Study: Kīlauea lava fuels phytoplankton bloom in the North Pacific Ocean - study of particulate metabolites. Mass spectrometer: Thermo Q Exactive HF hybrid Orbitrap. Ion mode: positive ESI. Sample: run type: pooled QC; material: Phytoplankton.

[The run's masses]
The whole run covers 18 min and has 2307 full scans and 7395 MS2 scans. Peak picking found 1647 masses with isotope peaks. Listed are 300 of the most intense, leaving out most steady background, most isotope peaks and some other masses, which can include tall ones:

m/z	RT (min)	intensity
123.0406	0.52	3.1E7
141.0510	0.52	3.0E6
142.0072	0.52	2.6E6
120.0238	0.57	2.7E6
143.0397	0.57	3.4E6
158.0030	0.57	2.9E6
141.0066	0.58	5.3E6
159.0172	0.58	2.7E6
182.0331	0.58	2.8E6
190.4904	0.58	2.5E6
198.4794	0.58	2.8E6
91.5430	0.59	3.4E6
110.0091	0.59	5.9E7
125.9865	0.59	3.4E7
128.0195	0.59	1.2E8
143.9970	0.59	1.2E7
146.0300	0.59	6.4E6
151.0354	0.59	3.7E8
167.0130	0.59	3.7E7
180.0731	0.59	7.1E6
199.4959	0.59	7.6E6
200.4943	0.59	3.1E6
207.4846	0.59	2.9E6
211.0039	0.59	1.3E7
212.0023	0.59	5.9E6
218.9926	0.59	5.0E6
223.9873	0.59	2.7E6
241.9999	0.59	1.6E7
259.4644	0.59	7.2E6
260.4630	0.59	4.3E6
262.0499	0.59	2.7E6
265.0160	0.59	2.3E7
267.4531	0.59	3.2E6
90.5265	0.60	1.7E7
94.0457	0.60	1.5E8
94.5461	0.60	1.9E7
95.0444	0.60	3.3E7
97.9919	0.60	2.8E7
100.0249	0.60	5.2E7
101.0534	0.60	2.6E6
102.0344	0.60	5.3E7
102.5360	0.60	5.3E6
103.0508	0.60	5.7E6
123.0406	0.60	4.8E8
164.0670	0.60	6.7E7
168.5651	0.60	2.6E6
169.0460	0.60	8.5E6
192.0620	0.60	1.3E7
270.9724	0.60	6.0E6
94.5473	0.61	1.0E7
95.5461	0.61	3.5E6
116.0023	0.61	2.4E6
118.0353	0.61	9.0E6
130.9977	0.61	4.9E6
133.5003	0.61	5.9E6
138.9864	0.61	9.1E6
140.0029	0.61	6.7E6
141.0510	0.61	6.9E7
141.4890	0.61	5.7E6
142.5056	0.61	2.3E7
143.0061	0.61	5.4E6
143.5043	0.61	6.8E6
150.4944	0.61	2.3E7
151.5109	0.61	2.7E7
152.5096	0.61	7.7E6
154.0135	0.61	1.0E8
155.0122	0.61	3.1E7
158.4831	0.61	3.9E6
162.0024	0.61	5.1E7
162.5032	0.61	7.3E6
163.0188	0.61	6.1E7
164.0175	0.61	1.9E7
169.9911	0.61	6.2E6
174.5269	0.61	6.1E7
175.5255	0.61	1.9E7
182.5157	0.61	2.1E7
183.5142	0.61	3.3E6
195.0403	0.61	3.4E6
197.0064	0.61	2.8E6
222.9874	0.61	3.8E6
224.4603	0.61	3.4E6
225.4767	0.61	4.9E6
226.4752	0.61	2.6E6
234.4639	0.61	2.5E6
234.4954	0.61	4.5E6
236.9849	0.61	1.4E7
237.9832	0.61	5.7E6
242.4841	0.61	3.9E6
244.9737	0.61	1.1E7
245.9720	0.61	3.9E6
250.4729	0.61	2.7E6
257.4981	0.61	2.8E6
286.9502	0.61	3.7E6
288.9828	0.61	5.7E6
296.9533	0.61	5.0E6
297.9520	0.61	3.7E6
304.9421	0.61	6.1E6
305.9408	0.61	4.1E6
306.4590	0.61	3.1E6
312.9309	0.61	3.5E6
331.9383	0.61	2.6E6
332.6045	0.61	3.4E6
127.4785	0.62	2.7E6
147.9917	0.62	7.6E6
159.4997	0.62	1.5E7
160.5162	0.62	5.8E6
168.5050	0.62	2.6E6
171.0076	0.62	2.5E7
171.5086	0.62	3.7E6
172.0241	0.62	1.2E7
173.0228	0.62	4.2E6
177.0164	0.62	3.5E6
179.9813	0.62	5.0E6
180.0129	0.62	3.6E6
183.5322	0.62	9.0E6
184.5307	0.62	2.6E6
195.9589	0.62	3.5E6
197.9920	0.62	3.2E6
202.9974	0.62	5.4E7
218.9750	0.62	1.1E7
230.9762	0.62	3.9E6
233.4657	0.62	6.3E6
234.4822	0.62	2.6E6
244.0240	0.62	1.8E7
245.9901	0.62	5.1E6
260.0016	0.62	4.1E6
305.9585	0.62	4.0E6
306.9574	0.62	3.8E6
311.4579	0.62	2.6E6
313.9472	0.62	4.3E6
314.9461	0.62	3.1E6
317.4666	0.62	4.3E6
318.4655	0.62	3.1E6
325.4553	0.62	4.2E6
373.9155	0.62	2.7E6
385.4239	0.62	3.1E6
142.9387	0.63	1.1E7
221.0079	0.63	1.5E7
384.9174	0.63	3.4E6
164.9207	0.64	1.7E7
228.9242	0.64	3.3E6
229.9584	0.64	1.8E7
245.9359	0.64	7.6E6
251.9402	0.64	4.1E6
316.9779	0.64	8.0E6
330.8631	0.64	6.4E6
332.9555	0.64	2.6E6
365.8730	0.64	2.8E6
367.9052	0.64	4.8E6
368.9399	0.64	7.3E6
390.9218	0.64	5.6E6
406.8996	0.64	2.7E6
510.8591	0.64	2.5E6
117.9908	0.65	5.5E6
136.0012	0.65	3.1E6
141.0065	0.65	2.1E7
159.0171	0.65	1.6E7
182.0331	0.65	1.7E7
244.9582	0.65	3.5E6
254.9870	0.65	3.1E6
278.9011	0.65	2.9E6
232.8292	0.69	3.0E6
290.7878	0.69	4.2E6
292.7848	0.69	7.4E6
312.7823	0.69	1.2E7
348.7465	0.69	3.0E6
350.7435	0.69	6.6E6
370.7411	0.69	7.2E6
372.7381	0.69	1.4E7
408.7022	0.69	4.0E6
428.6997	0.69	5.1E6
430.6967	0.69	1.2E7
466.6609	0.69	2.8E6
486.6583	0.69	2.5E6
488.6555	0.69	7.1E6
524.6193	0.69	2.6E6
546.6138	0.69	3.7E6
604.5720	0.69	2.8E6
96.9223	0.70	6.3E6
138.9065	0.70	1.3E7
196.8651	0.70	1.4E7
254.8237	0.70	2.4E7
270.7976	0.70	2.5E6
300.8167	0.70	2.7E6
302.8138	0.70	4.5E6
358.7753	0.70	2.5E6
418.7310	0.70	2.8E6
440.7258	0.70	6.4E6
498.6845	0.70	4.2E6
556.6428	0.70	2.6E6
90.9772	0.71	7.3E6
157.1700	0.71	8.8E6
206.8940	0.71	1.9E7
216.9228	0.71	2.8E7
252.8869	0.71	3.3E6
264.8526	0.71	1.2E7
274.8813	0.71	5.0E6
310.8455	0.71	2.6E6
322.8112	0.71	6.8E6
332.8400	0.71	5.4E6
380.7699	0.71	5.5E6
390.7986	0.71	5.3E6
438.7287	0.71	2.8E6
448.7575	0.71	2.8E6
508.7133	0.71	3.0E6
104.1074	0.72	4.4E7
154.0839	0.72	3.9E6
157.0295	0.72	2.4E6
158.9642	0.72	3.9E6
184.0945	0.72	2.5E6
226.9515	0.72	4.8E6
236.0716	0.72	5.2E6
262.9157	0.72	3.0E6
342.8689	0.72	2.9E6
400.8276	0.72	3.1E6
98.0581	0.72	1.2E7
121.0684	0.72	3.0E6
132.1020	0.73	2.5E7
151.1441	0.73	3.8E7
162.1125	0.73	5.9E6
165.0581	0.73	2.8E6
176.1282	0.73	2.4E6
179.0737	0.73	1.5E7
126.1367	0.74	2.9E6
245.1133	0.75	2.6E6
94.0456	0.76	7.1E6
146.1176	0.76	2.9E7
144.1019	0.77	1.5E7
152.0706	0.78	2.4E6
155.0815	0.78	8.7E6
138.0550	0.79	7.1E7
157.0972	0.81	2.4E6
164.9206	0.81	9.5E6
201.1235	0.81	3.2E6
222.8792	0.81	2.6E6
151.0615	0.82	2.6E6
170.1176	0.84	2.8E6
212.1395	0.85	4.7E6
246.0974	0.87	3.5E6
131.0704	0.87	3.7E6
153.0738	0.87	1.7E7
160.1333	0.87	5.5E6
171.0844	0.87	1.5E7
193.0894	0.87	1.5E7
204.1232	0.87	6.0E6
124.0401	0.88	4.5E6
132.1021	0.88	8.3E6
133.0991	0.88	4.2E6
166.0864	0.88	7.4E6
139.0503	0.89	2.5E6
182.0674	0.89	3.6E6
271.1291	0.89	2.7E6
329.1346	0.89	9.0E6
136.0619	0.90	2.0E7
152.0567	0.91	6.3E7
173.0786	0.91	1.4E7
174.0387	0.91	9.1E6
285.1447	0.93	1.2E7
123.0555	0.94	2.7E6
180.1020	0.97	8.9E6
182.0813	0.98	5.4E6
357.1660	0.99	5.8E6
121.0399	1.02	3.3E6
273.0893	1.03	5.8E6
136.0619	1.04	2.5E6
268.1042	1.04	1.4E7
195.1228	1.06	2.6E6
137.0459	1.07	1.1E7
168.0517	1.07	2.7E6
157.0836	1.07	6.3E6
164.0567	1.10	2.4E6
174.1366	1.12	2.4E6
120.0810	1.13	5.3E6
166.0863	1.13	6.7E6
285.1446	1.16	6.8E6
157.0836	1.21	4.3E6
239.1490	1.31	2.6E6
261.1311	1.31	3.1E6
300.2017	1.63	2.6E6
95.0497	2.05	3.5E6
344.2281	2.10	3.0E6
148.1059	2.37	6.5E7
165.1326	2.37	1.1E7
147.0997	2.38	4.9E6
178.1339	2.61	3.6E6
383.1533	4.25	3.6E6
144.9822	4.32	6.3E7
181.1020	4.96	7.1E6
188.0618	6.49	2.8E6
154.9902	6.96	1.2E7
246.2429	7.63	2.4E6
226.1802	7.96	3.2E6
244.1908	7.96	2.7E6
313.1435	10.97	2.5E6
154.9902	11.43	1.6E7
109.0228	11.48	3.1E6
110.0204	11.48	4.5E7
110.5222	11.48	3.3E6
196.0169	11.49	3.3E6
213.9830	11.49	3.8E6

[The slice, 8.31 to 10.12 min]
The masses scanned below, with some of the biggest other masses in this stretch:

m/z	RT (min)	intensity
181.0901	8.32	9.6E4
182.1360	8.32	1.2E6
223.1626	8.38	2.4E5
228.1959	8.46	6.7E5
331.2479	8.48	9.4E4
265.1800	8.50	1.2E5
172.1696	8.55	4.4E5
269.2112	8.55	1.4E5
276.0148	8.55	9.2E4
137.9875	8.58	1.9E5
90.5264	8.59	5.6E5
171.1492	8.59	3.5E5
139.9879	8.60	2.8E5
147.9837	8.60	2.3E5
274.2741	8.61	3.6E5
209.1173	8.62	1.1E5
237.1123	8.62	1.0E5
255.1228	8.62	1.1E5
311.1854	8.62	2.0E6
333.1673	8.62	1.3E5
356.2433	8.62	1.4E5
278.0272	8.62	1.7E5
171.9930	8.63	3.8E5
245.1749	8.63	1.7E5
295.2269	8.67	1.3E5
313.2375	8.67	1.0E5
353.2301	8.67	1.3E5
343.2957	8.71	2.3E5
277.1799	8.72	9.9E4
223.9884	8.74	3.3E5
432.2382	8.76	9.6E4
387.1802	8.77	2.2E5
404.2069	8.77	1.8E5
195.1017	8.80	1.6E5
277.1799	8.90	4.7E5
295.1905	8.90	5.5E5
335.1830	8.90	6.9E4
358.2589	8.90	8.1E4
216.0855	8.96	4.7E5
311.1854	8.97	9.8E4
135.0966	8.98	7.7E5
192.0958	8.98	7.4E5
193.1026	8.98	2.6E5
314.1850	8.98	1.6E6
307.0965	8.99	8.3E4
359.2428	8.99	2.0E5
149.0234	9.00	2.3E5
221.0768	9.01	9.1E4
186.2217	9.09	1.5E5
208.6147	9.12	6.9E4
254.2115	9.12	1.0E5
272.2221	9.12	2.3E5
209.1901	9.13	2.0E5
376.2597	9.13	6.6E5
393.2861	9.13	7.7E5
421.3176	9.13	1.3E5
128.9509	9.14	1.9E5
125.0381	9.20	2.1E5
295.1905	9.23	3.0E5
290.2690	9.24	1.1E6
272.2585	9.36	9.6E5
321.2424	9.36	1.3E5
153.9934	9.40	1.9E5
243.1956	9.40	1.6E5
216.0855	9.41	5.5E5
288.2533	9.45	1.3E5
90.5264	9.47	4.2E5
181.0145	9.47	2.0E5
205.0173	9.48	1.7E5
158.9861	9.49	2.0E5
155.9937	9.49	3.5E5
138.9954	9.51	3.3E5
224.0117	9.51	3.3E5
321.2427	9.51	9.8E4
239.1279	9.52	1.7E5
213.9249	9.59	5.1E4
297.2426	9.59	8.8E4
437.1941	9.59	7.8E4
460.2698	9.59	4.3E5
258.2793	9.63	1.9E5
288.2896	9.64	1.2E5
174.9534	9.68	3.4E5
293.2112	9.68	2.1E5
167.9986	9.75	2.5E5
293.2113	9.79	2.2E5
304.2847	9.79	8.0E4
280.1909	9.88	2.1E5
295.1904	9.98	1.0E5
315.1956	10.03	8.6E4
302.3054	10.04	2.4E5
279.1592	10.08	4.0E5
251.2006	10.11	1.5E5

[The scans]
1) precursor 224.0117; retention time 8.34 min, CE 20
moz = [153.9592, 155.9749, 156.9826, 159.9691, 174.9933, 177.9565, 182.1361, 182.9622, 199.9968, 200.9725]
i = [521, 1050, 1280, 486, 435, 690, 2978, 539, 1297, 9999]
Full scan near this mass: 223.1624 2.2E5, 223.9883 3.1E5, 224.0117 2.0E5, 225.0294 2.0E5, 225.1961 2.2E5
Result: Reads as inorganic or metal-containing ion. Confidence 0.80. The spectrum may be mixed.

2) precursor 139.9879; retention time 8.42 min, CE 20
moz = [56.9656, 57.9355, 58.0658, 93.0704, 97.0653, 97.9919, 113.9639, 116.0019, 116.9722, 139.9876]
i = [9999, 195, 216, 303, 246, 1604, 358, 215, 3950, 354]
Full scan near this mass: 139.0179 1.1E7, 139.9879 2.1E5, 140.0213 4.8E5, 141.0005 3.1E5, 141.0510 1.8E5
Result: Reads as inorganic or metal-containing ion. Confidence 0.80. The spectrum may be mixed.

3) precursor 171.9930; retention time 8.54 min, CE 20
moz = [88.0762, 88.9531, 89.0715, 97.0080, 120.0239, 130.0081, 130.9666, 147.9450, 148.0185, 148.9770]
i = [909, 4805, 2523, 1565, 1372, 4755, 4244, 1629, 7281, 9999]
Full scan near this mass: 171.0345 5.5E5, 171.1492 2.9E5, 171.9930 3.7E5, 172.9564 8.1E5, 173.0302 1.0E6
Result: Likely iron adduct ion: FeC4H8N2O2+. Confidence 0.96. The spectrum may be mixed.

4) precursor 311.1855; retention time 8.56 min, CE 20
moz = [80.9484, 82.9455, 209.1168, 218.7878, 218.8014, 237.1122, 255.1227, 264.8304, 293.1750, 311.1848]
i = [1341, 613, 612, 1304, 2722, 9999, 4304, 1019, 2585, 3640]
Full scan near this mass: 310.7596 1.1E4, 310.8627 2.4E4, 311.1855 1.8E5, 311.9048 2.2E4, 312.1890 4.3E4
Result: C17H27O5+; most likely C17H26O5 as [M+H]+. No structure assigned. This scan alone may not settle the call. Confidence 0.78.
Annotated peaks:
- 209.1168 C12H17O3+
- 237.1122 C13H17O4+ (loss of C4H10O)
- 255.1227 C13H19O5+ (loss of C4H8)
- 293.1750 C17H25O4+ (loss of H2O)
- 311.1848 C17H27O5+ precursor

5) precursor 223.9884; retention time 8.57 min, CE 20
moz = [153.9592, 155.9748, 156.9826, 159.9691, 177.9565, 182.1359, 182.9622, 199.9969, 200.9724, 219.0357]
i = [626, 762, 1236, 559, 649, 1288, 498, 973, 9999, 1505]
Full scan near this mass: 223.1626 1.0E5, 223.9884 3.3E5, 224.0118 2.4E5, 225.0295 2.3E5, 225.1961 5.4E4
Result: Reads as inorganic or metal-containing ion. Confidence 0.80.

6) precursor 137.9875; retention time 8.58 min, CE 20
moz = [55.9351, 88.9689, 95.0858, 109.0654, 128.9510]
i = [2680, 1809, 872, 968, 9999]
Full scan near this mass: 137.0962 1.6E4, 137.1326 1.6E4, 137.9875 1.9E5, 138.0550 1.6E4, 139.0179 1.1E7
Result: Reads as inorganic or metal-containing ion. Confidence 0.80.

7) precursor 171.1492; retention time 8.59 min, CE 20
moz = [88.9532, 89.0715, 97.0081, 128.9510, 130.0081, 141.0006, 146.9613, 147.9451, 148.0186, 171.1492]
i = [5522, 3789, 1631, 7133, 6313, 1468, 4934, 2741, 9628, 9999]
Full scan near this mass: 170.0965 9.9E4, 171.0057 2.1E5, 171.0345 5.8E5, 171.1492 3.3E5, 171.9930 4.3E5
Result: Best ion formula, uncertain: C9H19N2O+. Much of the strong signal is not assigned to this ion. The spectrum may be mixed.

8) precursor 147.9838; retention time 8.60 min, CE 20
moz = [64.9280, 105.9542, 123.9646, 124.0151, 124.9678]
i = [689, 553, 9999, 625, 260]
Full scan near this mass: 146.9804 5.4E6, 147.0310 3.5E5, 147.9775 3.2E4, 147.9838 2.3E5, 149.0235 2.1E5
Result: Reads as inorganic or metal-containing ion. Confidence 0.80.

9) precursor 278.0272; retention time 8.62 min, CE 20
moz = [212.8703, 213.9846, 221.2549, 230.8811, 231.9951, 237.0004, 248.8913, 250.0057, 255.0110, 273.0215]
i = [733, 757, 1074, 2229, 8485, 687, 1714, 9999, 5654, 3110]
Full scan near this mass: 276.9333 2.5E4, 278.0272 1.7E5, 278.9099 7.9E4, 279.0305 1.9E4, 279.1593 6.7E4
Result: Reads as metal adduct ion. Confidence 0.59.

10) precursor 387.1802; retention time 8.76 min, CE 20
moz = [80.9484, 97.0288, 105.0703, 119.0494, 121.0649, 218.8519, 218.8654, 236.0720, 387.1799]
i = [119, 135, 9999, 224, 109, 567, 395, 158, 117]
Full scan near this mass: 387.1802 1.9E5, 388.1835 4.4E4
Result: The ion is C22H27O6+. Confidence 0.99.
Annotated peaks:
- 105.0703 C8H9+
- 387.1799 C22H27O6+ precursor

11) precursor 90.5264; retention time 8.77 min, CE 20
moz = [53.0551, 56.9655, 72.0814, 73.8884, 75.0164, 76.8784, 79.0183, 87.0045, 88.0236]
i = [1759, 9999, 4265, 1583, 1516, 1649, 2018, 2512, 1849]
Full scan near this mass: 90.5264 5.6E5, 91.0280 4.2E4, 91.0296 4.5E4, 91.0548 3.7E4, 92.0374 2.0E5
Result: No annotation.

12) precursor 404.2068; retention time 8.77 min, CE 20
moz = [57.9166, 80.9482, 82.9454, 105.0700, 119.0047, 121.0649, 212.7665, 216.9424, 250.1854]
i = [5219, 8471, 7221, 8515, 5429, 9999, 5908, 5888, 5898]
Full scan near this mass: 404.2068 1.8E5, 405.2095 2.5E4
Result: The ion is C22H30NO6+. Another ion of the same compound would help confirm this. Much of the strong signal is not assigned to this ion.

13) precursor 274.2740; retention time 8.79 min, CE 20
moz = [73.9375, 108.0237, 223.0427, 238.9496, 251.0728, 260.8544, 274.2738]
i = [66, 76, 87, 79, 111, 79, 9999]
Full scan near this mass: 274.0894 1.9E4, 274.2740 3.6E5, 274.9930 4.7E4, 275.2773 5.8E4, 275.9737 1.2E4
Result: Best ion formula, uncertain: C16H36NO2+.

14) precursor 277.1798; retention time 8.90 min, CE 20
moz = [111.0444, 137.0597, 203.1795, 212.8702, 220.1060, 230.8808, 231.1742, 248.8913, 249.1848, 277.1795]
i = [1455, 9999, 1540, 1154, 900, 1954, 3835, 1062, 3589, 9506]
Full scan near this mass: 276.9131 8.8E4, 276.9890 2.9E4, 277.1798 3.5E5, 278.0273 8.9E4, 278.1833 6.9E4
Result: The ion is C17H25O3+. Confidence 1.00.
Annotated peaks:
- 111.0444 C6H7O2+
- 137.0597 C8H9O2+
- 203.1795 C15H23+ (loss of C2H2O3)
- 231.1742 C16H23O+ (loss of CH2O2)
- 249.1848 C16H25O2+ (loss of CO)
- 277.1795 C17H25O3+ precursor

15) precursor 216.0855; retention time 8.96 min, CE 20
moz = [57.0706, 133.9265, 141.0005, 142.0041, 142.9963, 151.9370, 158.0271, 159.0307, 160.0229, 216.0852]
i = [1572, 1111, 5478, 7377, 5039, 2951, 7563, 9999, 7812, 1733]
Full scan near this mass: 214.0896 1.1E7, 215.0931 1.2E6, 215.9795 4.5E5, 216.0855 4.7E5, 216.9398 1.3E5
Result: Mass differences fit C4H8 to 160.0229. The spectrum may be mixed.

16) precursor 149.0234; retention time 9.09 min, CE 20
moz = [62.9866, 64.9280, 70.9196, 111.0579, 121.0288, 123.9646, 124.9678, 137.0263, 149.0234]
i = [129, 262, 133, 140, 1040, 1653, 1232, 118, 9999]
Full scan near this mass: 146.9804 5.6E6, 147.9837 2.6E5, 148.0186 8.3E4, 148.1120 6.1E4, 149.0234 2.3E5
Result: The ion is C8H5O3+.

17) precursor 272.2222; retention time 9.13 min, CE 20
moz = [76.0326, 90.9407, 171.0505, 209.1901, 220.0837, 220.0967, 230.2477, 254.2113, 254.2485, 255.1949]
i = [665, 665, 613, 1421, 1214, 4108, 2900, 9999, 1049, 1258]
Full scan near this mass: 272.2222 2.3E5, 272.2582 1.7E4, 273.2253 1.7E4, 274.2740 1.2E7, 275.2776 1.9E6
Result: The ion is C15H30NO3+. Confidence 0.97.
Annotated peaks:
- 209.1901 C14H25O+ (loss of CH5NO2)
- 254.2113 C15H28NO2+ (loss of H2O)

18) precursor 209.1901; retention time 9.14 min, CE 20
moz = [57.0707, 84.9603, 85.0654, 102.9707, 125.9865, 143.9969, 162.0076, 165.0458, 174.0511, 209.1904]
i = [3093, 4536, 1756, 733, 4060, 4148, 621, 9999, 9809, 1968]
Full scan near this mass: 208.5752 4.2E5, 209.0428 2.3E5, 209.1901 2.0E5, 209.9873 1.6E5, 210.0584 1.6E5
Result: Comes out with scan 17, whose fragments include this mass, so it may be a piece formed before the scan. Without that clue: Best ion formula, uncertain: C14H25O+. This spectrum alone may not be enough to confirm it. Much of the strong signal is not assigned to this ion. The spectrum may be mixed.

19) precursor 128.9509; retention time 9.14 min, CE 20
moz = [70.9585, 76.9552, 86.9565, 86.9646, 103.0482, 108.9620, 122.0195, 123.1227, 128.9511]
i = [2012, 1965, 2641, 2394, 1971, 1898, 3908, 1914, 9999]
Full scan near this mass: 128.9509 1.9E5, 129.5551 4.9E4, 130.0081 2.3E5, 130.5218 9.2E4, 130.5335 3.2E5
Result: Reads as inorganic or metal-containing ion. Confidence 0.65.

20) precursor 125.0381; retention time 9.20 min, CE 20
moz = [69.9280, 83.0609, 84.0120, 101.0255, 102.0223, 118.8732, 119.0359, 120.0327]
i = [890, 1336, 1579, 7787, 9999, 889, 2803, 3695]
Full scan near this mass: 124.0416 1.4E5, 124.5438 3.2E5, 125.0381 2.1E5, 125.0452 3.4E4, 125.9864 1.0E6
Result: Not annotated. The spectrum may be mixed.

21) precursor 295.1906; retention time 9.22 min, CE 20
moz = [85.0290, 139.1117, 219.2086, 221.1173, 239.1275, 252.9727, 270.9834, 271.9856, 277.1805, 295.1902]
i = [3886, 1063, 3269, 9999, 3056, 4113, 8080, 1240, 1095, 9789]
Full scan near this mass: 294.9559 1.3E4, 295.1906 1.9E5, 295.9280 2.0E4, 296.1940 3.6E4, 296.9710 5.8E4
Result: The ion is C17H27O4+. Confidence 0.99.
Possible structures for C17H26O4 [M+H]+ (probability):
- 0.21 6-Gingerol, CCCCCC(O)CC(=O)CCc1ccc(O)c(OC)c1
- 0.79 something else
Annotated peaks:
- 85.0290 C4H5O2+
- 139.1117 C9H15O+
- 221.1173 C13H17O3+ (loss of C4H10O)
- 239.1275 C13H19O4+ (loss of C4H8)
- 277.1805 C17H25O3+ (loss of H2O)
- 295.1902 C17H27O4+ precursor

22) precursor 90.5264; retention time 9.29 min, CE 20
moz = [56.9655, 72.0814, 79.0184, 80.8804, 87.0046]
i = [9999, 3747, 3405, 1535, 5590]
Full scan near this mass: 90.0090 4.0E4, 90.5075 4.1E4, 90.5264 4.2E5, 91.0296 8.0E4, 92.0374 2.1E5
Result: No confident match or formula.

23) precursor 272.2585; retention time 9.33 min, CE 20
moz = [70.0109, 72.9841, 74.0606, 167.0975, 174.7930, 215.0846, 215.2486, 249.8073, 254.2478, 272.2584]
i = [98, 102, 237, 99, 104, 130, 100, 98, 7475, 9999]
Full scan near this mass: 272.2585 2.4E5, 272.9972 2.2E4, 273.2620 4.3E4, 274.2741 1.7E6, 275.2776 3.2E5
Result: The ion is C16H34NO2+. Confidence 0.98.
Possible structures for C16H33NO2 [M+H]+ (probability):
- 0.14 3-dehydrohexadecasphinganine, CCCCCCCCCCCCCC(=O)C(N)CO
- 0.86 something else
Annotated peaks:
- 254.2478 C16H32NO+ (loss of H2O)
- 272.2584 C16H34NO2+ precursor

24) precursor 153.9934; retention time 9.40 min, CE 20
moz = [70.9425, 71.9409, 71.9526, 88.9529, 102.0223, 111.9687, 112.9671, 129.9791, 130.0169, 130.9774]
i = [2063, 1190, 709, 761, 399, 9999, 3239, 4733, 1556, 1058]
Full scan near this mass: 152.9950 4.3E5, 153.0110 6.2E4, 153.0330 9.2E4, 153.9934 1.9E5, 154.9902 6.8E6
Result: Reads as inorganic or metal-containing ion. Confidence 0.80.

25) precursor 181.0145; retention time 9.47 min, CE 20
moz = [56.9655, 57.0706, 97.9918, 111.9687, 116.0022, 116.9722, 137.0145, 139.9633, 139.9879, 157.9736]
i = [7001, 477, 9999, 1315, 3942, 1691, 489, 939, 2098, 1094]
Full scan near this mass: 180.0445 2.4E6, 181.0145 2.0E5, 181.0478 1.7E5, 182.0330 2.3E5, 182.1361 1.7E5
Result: Reads as inorganic or metal-containing ion. Confidence 0.80. The spectrum may be mixed.

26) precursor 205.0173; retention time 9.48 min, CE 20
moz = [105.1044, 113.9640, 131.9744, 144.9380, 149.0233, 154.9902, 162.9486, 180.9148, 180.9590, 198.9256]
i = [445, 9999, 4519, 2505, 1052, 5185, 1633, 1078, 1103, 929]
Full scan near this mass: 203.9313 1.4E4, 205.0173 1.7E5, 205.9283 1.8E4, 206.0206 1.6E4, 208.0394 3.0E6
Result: Reads as inorganic or metal-containing ion. Confidence 0.80.

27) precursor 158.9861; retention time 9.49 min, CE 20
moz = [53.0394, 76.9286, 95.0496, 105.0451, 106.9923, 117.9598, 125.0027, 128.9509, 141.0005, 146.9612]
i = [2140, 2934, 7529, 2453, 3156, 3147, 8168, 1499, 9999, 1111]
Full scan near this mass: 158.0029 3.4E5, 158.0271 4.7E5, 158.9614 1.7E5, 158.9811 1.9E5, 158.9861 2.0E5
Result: No confident match or formula. The spectrum may be mixed.

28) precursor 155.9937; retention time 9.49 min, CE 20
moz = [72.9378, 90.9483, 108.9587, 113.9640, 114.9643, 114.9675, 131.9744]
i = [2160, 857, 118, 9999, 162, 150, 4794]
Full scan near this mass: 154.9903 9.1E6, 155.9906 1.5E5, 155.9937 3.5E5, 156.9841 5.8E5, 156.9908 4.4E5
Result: Reads as inorganic or metal-containing ion. Confidence 0.80.

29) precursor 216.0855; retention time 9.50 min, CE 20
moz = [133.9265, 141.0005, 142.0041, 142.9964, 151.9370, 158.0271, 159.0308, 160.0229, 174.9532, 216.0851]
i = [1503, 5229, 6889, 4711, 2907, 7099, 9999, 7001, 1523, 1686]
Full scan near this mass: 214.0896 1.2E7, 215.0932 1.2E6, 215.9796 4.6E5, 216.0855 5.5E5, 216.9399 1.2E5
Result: Mass differences fit C4H8 to 160.0229.

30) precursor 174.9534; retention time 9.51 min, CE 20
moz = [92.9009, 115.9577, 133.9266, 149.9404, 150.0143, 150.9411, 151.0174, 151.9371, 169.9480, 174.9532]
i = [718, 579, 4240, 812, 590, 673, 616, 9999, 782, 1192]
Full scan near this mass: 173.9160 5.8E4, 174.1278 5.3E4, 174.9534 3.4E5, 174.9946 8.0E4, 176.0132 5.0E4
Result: Reads as inorganic or metal-containing ion. Confidence 0.80.

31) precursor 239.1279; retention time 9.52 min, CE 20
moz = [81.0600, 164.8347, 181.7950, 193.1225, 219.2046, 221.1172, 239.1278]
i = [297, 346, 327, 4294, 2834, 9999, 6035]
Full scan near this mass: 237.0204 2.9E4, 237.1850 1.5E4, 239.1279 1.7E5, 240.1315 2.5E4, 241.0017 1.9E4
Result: The ion is C13H19O4+. Confidence 0.94.
Possible structures for C13H18O4 [M+H]+ (probability):
- 0.27 4-O-methylolivetolcarboxylic acid, CCCCCc1cc(OC)cc(O)c1C(=O)O
- 0.73 something else
Annotated peaks:
- 193.1225 C12H17O2+ (loss of CH2O2)
- 221.1172 C13H17O3+ (loss of H2O)
- 239.1278 C13H19O4+ precursor

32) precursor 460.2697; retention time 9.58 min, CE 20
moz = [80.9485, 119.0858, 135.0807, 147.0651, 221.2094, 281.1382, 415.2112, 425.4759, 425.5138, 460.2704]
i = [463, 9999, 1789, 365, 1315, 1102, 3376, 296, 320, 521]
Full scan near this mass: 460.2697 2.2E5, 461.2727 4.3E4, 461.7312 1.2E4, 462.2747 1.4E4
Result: Not annotated.

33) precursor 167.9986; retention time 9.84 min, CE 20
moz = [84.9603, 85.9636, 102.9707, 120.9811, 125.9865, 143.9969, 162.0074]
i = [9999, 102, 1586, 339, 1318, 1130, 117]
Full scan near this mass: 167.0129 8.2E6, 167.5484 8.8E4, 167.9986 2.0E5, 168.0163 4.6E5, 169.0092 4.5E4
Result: Reads as inorganic or metal-containing ion. Confidence 0.80. The spectrum may be mixed.

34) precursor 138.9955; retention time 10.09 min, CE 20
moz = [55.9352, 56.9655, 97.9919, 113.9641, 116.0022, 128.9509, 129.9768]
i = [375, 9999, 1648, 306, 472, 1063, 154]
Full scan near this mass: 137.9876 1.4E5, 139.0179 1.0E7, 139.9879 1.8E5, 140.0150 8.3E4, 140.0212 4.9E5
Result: Reads as inorganic or metal-containing ion. Confidence 0.80. The spectrum may be mixed.

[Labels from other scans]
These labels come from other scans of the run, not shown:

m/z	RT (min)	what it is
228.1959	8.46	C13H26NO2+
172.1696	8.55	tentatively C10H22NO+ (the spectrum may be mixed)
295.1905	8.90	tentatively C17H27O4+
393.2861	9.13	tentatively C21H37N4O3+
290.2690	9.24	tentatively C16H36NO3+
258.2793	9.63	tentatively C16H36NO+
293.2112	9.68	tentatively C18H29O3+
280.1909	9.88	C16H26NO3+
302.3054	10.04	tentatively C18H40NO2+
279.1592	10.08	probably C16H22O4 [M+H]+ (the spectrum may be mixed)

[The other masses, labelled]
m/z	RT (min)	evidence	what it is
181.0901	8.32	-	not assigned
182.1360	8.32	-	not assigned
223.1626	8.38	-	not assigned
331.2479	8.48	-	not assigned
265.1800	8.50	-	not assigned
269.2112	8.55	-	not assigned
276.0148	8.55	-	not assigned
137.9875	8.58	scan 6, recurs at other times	probably an inorganic or metal-containing ion (perhaps background, or a peak's tail)
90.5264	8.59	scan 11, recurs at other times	not assigned (perhaps background, or a peak's tail)
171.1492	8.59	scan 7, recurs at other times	tentatively C9H19N2O+ (the spectrum may be mixed) (perhaps background, or a peak's tail)
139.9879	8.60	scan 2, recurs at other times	probably an inorganic or metal-containing ion (perhaps background, or a peak's tail)
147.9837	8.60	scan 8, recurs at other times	probably an inorganic or metal-containing ion (perhaps background, or a peak's tail)
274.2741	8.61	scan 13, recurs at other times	tentatively C16H36NO2+ (perhaps background, or a peak's tail)
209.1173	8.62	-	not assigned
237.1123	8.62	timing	probably an in-source fragment of the molecule that gives 311.1854 (C17H26O5)
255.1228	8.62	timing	probably an in-source fragment of the molecule that gives 311.1854 (C17H26O5)
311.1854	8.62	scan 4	probably C17H26O5 [M+H]+
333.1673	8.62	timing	probably [M+Na]+ of the molecule that gives 311.1854 (C17H26O5)
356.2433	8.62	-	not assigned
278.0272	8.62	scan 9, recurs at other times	probably a metal adduct ion (perhaps background, or a peak's tail)
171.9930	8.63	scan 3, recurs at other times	probably an iron adduct ion (perhaps background, or a peak's tail)
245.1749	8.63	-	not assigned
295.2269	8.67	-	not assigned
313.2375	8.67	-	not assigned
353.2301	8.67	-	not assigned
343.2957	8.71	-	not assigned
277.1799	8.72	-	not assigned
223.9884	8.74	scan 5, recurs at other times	probably an inorganic or metal-containing ion (perhaps background, or a peak's tail)
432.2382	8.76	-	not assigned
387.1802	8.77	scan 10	C22H27O6+
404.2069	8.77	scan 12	probably C22H30NO6+ (the spectrum may be mixed)
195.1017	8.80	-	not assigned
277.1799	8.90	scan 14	C17H25O3+
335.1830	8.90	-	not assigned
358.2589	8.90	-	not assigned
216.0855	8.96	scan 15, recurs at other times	not assigned (perhaps background, or a peak's tail)
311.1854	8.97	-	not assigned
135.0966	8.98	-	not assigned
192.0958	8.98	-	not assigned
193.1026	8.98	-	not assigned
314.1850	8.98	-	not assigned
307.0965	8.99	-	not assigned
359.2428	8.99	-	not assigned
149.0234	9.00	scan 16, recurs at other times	probably C8H5O3+ (perhaps background, or a peak's tail)
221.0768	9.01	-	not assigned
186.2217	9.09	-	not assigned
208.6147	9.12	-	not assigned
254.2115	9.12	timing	probably an in-source fragment of the molecule that gives 272.2221 (C15H30NO3+)
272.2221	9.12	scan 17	C15H30NO3+
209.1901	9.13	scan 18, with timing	C14H25O+, probably an in-source fragment of the molecule that gives 272.2221 (C15H30NO3+)
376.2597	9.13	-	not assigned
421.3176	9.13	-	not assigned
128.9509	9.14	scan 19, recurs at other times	probably an inorganic or metal-containing ion (perhaps background, or a peak's tail)
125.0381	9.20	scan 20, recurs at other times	not assigned (perhaps background, or a peak's tail)
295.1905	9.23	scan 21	C17H27O4+
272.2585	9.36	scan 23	C16H34NO2+
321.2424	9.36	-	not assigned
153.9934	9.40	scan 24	probably an inorganic or metal-containing ion
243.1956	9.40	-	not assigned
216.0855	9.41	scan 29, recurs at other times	not assigned (perhaps background, or a peak's tail)
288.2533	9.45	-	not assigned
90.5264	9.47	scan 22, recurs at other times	not assigned (perhaps background, or a peak's tail)
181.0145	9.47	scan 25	probably an inorganic or metal-containing ion
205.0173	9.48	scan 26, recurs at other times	probably an inorganic or metal-containing ion (perhaps background, or a peak's tail)
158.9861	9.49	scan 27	not assigned
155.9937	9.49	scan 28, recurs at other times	probably an inorganic or metal-containing ion (perhaps background, or a peak's tail)
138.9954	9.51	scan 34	probably an inorganic or metal-containing ion
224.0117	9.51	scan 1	probably an inorganic or metal-containing ion
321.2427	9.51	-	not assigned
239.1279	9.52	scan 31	C13H19O4+
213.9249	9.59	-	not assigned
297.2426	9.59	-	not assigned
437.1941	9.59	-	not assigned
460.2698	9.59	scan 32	not assigned
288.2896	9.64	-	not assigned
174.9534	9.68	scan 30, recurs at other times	probably an inorganic or metal-containing ion (perhaps background, or a peak's tail)
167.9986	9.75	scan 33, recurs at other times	probably an inorganic or metal-containing ion (perhaps background, or a peak's tail)
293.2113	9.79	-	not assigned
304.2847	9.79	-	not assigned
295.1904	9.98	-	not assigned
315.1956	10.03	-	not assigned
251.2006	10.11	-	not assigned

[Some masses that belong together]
- At 8.62 min, 4 masses probably come from one molecule, C17H26O5: 311.1854 [M+H]+, 333.1673 [M+Na]+, 237.1123 fragment and 255.1228 fragment.